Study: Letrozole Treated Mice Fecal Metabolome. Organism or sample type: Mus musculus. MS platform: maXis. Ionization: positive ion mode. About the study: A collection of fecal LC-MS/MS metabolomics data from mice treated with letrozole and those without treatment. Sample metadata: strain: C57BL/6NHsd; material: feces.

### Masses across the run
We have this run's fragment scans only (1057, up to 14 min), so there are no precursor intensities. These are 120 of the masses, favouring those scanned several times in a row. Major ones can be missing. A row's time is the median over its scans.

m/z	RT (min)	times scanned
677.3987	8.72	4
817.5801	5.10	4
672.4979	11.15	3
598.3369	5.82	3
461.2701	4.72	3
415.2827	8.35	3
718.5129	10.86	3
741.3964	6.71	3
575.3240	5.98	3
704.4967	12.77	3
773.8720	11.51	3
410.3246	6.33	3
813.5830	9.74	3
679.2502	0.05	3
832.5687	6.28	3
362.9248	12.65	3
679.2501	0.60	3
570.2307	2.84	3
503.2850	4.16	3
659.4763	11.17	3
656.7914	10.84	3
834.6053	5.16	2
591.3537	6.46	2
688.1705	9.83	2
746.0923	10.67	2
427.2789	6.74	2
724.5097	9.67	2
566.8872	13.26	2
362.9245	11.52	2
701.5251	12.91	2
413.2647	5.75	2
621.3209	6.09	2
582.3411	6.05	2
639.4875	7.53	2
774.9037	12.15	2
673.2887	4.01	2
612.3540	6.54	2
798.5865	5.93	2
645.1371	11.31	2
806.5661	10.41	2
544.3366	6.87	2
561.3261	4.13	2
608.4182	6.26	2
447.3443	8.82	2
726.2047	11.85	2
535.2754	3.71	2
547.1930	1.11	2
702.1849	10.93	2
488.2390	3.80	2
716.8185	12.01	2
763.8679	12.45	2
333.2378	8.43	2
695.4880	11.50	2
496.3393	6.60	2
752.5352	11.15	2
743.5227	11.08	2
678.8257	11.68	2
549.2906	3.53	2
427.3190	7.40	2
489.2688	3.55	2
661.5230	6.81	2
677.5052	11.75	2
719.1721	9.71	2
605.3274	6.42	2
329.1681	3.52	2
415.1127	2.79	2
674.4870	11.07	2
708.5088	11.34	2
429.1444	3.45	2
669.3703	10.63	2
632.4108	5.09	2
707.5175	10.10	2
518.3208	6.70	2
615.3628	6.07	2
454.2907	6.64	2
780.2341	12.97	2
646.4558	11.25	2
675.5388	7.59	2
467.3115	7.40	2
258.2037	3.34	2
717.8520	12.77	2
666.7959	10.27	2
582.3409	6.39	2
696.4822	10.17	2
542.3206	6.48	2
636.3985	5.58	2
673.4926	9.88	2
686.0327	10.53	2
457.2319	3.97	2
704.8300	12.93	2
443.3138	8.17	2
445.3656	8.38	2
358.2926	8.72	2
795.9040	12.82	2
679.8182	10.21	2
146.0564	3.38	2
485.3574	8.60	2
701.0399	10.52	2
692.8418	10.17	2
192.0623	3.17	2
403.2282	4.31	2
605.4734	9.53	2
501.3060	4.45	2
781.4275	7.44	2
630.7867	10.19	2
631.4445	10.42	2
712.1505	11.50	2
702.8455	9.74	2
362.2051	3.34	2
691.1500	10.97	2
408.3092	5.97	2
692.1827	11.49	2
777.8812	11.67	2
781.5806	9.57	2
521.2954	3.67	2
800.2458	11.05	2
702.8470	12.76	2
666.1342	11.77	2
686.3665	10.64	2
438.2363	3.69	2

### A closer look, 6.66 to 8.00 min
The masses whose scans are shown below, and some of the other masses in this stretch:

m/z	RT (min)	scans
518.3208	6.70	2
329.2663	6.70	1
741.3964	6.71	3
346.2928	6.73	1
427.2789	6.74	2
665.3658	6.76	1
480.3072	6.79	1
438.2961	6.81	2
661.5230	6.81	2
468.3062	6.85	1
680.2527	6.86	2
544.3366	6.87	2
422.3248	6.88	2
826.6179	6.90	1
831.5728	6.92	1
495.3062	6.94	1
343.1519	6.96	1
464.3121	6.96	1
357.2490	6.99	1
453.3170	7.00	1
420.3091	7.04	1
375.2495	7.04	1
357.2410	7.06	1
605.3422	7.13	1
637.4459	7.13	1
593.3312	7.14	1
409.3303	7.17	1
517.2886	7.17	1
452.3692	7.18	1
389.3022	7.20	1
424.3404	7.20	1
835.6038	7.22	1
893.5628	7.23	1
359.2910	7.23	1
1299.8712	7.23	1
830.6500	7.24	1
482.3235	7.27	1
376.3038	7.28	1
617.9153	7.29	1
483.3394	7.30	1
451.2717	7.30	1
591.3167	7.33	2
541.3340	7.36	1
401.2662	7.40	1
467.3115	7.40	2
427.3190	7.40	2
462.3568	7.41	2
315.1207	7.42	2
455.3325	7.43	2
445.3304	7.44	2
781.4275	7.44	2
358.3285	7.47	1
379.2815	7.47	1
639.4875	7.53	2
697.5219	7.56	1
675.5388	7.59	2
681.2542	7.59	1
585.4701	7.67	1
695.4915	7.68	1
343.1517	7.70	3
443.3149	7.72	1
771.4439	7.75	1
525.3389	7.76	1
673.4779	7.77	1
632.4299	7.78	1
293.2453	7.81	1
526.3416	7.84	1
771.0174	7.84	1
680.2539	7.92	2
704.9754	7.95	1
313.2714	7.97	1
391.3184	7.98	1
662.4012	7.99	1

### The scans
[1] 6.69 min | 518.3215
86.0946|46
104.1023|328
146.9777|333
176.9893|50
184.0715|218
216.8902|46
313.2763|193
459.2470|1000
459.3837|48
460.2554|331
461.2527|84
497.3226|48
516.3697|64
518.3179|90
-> A weak lead: LPC 16:0, C24H50NO7P, [M+Na]+.

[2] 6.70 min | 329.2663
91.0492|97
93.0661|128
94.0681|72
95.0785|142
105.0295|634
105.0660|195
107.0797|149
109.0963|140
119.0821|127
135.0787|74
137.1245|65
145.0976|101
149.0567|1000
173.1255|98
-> By mass alone: 107.0797 C3H11N2O2+. Formula: undetermined. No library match.

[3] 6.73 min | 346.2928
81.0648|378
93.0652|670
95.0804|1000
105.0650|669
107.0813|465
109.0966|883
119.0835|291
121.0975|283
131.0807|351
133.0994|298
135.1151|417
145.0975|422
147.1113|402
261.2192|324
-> Best ion formula, uncertain: C19H40NO4+. Much of the strong signal is not assigned to this ion.

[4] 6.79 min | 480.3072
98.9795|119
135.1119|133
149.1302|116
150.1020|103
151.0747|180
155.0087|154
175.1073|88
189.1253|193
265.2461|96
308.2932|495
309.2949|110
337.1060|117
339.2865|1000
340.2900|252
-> Level 3: LPE 18:1 | C23H46NO7P | [M+H]+.
Fragment ions: 339.2865 = C21H39O3+; 308.2932 = C20H38NO+; 189.1253 = C13H17O+; 155.0087 = C3H8O5P+; 151.0747 = C9H11O2+; 149.1302 = C11H17+

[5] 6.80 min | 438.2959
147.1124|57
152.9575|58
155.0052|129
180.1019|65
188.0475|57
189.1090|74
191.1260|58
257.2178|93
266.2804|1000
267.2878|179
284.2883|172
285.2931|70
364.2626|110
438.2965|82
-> A weak lead: LPE O-16:1, C21H44NO6P, [M+H]+. Confidence 0.58.
Fragment ions: 438.2965 = C21H45NO6P+ precursor; 266.2804 = C18H36N+; 152.9575 = C2H2O6P+

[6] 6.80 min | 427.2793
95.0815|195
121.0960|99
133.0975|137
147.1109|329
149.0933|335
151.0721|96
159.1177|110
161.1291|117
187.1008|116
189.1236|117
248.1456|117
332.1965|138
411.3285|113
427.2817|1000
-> By mass alone: 147.1109 C6H15N2O2+. Formula: undetermined. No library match.

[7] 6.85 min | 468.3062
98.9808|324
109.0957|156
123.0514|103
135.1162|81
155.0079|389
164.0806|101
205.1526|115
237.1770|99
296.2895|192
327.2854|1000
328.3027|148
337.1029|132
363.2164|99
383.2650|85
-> Lipid: LPE 17:0 (C22H46NO7P, [M+H]+). The spectrum gives chain length, not branching or attachment site.
Fragment ions: 327.2854 = C20H39O3+; 296.2895 = C19H38NO+; 155.0079 = C3H8O5P+; 135.1162 = C10H15+

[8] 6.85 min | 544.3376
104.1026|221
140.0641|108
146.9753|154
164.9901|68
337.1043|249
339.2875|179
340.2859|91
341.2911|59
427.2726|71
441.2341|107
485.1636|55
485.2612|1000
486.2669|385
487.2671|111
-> Best ion formula, uncertain: C28H51NO7P+. Confidence 0.71. Class: Glycerophospholipids.
Fragment ions: 485.2612 = C25H42O7P+ (C3H9N lost); 441.2341 = C23H38O6P+; 339.2875 = C21H39O3+

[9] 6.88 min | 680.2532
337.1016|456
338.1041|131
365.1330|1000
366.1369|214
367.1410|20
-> Formula candidates: C32H42NO15+ 0.29. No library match.

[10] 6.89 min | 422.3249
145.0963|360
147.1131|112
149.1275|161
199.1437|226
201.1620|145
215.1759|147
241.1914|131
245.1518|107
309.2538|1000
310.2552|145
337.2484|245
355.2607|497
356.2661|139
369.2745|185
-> Likely methyl (3alpha)-3-hydroxy-12-oxocholan-24-oate, COC(=O)CCC(C)C1CCC2C3CCC4CC(O)CCC4(C)C3CC(=O)C12C or a close isomer (C25H40O4, [M+NH4]+). Confidence 0.88. Class: Steroids and steroid derivatives.
Fragment ions: 369.2745 = C25H37O2+ (2 H2O + NH3 lost); 355.2607 = C24H35O2+; 337.2484 = C24H33O+; 309.2538 = C23H33+; 215.1759 = C16H23+; 201.1620 = C15H21+
Structure candidates for C25H40O4 [M+NH4]+, most likely first: 34% methyl (3alpha)-3-hydroxy-12-oxocholan-24-oate, COC(=O)CCC(C)C1CCC2C3CCC4CC(O)CCC4(C)C3CC(=O)C12C; 9% COC1CCC2(C)C(CCC3C2CC(=O)C2(C)C(C(C)CCC(=O)O)CCC32)C1; 3% COC(=O)CCC(C)C1CCC2C3CCC4CCCCC4(C)C3C(O)C(=O)C12C; 54% other

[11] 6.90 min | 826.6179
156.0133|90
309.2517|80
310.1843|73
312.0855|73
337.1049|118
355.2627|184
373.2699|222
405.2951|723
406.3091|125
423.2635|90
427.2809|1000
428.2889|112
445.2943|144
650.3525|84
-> Likely methyl (3alpha)-3-hydroxy-12-oxocholan-24-oate, COC(=O)CCC(C)C1CCC2C3CCC4CC(O)CCC4(C)C3CC(=O)C12C or a close isomer (C25H40O4, [2M+NH4]+). Confidence 0.80. Class: Steroids and steroid derivatives. Another ion of the same compound would help confirm this.
Fragment ions: 445.2943 = C30H39NO2+•; 428.2889 = C30H38NO+; 427.2809 = C27H39O4+; 423.2635 = C31H35O+; 406.3091 = C21H44NO6+; 405.2951 = C25H41O4+; 373.2699 = C24H37O3+; 337.1049 = C20H17O5+; 310.1843 = C13H28NO7+

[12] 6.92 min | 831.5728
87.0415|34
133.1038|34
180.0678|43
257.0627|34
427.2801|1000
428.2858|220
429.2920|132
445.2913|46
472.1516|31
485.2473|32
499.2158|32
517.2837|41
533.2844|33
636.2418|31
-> Appears at about the same time as scan 10, and together they fit one molecule, C25H40O4, as [M+NH4]+ there and [2M+Na]+ here. So this ion is probably C50H80NaO8+.
Fragment ions: 517.2837 = C31H42NaO5+; 445.2913 = C27H41O5+; 429.2920 = C25H42NaO4+

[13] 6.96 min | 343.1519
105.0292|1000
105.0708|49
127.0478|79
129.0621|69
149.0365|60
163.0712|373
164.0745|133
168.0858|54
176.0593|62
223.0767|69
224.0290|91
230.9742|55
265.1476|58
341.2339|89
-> Composition C20H23O5+; not identified further. Much of the strong signal is not assigned to this ion.

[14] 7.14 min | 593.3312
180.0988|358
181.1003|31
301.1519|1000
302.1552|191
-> Composition C33H45N4O6+; not identified further. Confidence 1.00. Class: Tetrapyrroles and derivatives.
Fragment ions: 301.1519 = C17H21N2O3+

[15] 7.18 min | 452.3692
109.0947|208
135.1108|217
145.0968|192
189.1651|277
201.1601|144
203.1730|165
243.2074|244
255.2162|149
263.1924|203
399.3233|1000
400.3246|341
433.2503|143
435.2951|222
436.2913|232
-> By mass alone: 135.1108 C5H15N2O2+. Formula: undetermined. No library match.

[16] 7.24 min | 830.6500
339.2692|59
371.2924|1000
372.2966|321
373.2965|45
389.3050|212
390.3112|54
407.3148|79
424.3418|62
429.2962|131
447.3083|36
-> Best ion formula, uncertain: C50H88NO8+. Another ion of the same compound would help confirm this. Confidence 0.52.
Fragment ions: 429.2962 = C27H41O4+; 389.3050 = C28H39N+•; 371.2924 = C25H39O2+

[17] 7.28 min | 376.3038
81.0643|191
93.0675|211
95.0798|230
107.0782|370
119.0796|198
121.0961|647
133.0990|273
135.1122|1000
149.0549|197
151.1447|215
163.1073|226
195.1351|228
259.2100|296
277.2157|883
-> Best ion formula, uncertain: C20H42NO5+. Much of the strong signal is not assigned to this ion.

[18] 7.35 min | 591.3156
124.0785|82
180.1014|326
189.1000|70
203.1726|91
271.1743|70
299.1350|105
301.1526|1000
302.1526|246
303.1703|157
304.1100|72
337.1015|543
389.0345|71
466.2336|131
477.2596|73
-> Best ion formula, uncertain: C33H43N4O6+. Confidence 0.55. Class: Tetrapyrroles and derivatives.
Fragment ions: 466.2336 = C31H32NO3+; 304.1100 = C23H14N+; 303.1703 = C22H23O+; 302.1526 = C21H20NO+; 301.1526 = C17H21N2O3+; 299.1350 = C17H19N2O3+; 271.1743 = C12H23N4O3+; 203.1726 = C10H23N2O2+; 189.1000 = C11H13N2O+

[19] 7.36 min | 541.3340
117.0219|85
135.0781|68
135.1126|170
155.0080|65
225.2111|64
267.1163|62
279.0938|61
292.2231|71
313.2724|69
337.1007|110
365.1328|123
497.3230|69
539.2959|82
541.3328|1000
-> Formula: undetermined. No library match.

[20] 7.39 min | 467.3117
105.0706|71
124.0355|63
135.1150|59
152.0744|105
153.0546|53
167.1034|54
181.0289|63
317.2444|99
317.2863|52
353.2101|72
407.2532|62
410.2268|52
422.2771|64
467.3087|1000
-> Best ion formula, uncertain: C28H44NaO4+. Another ion of the same compound would help confirm this.

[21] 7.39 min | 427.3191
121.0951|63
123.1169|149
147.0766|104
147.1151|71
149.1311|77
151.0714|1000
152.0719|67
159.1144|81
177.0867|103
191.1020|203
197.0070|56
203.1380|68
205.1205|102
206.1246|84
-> Best ion formula, uncertain: C28H43O3+. This scan alone may not settle the call. Much of the strong signal is not assigned to this ion.

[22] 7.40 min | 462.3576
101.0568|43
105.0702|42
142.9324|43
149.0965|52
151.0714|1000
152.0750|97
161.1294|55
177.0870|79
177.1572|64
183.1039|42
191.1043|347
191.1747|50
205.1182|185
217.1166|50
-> Ion C28H48NO4+, likely [M+NH4]+ of C28H44O4; structure open. Much of the strong signal is not assigned to this ion.

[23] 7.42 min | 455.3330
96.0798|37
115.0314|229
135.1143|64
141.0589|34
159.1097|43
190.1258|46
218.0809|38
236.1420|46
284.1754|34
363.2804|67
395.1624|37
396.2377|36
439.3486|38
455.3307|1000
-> By mass alone: 96.0798 C6H10N+. Formula: undetermined. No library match.

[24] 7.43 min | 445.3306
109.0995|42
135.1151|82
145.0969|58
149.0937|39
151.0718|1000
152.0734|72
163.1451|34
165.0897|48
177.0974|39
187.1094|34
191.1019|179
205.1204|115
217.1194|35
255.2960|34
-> Comes out with scan 22, and the two masses fit one molecule, C28H44O4, as [M+NH4]+ there and [M+H]+ here. The ion is then C28H45O4+.

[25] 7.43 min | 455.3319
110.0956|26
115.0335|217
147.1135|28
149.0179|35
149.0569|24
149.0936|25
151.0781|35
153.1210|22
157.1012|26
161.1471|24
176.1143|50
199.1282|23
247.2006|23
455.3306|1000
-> By mass alone: 110.0956 C7H12N+. Formula: undetermined. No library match.

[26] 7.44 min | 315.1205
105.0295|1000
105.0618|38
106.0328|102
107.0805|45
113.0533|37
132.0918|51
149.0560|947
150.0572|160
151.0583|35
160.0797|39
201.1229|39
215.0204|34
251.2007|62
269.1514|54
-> Composition C18H19O5+; not identified further. This scan alone may not settle the call. Much of the strong signal is not assigned to this ion.

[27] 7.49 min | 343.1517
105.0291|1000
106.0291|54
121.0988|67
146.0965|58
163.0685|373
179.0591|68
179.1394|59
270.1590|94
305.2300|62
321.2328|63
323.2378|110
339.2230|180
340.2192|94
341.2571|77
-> Best ion formula, uncertain: C20H23O5+. Much of the strong signal is not assigned to this ion.

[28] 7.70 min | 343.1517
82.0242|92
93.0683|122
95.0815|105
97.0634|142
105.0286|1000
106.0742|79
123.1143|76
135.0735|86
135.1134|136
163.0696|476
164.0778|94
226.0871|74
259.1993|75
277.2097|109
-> Best ion formula, uncertain: C20H23O5+. Much of the strong signal is not assigned to this ion.

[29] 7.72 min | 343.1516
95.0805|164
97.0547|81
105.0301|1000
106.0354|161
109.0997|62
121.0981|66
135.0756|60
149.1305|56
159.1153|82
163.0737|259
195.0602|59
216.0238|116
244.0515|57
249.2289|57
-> Ion C20H23O5+, likely [M+H]+ of C20H22O5; structure open. Much of the strong signal is not assigned to this ion.

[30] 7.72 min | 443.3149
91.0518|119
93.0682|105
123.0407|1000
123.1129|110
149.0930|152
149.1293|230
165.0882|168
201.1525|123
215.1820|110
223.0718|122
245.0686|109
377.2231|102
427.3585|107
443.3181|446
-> Best ion formula, uncertain: C28H43O4+. Much of the strong signal is not assigned to this ion.

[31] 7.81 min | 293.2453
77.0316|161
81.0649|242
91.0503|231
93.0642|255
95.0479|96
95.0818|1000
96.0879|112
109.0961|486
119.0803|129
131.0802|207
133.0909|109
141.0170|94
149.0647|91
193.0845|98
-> Best ion formula, uncertain: C19H33O2+. Much of the strong signal is not assigned to this ion.

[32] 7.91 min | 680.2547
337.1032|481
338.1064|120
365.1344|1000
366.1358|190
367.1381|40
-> Formula candidates: C32H42NO15+ 0.22. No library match.

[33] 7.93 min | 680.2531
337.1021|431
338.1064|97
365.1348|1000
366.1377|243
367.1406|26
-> Formula candidates: C32H42NO15+ 0.44. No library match.

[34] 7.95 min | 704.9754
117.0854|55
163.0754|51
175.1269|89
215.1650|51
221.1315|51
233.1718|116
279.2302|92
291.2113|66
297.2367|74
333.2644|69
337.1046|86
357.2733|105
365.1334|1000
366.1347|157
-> Formula candidates: C18H21BrF2KN4O16+ 1.00. The first would be C18H21BrF2N4O16 as [M+K]+. Assuming C18H21BrF2KN4O16+: fragments: 215.1650 C10H20FN4+, 163.0754 C7H12FO3+. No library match.

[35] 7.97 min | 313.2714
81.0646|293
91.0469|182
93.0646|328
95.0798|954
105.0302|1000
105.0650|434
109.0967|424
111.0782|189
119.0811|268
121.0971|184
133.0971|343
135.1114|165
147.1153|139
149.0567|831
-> Formula: undetermined. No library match.

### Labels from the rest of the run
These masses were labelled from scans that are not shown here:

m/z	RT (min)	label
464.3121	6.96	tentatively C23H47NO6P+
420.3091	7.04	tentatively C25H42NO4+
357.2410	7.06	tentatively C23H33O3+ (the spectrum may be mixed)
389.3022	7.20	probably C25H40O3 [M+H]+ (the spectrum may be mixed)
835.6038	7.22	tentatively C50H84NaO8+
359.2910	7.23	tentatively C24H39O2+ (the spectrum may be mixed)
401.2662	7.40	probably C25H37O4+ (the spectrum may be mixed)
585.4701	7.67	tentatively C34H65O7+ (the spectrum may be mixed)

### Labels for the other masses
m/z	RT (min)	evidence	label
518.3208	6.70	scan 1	tentatively LPC 16:0, C24H50NO7P [M+Na]+
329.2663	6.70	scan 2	unlabelled
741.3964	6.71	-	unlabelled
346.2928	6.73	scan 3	tentatively C19H40NO4+ (the spectrum may be mixed)
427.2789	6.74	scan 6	unlabelled
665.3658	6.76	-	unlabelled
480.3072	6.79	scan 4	LPE 18:1, C23H46NO7P [M+H]+
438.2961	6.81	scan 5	tentatively LPE O-16:1, C21H44NO6P [M+H]+
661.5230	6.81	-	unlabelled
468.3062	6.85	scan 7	LPE 17:0, C22H46NO7P [M+H]+
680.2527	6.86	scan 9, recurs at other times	unlabelled (perhaps background, or a peak's tail)
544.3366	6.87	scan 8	tentatively C28H51NO7P+
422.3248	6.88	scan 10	likely methyl (3alpha)-3-hydroxy-12-oxocholan-24-oate or an isomer, C25H40O4 [M+NH4]+
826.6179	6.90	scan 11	likely methyl (3alpha)-3-hydroxy-12-oxocholan-24-oate or an isomer, C25H40O4 [2M+NH4]+
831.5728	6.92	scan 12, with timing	probably [2M+Na]+ of the molecule that gives 422.3248 (C25H40O4)
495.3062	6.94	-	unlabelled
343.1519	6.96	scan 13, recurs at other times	probably C20H23O5+ (the spectrum may be mixed) (perhaps background, or a peak's tail)
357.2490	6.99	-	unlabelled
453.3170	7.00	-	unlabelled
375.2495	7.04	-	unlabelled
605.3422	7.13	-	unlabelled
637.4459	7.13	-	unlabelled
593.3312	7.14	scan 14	C33H45N4O6+
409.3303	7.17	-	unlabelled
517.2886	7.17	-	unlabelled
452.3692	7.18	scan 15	unlabelled
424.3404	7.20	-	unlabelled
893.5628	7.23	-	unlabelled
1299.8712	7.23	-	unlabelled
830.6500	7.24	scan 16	tentatively C50H88NO8+
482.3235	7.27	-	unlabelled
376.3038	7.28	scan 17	tentatively C20H42NO5+ (the spectrum may be mixed)
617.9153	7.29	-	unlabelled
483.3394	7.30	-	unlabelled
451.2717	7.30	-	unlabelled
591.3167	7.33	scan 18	tentatively C33H43N4O6+
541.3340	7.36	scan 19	unlabelled
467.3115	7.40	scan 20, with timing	probably [M+Na]+ of the molecule that gives 462.3568 (C28H44O4)
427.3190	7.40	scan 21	tentatively C28H43O3+ (the spectrum may be mixed)
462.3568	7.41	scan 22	probably C28H44O4 [M+NH4]+ (the spectrum may be mixed)
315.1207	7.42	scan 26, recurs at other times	probably C18H19O5+ (the spectrum may be mixed) (perhaps background, or a peak's tail)
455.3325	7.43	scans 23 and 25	unlabelled
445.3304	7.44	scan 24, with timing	probably [M+H]+ of the molecule that gives 462.3568 (C28H44O4)
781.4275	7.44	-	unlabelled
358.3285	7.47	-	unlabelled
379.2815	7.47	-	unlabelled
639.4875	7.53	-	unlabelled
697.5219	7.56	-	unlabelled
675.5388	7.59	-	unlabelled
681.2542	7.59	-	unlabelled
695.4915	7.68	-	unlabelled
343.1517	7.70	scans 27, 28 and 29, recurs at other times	probably C20H22O5 [M+H]+ (the spectrum may be mixed) (perhaps background, or a peak's tail)
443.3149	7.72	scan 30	tentatively C28H43O4+ (the spectrum may be mixed)
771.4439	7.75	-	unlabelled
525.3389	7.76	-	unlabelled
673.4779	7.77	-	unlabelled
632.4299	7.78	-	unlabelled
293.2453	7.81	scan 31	tentatively C19H33O2+ (the spectrum may be mixed)
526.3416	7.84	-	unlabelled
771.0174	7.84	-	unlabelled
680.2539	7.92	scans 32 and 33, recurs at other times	unlabelled (perhaps background, or a peak's tail)
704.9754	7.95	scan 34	unlabelled
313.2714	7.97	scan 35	unlabelled
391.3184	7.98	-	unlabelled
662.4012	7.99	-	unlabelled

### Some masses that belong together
- At 6.88 min, 2 masses probably come from one molecule, likely methyl (3alpha)-3-hydroxy-12-oxocholan-24-oate or an isomer (C25H40O4): 422.3248 [M+NH4]+ and 831.5728 [2M+Na]+.
- At 7.41 min, 3 masses probably come from one molecule, C28H44O4: 462.3568 [M+NH4]+, 445.3304 [M+H]+ and 467.3115 [M+Na]+.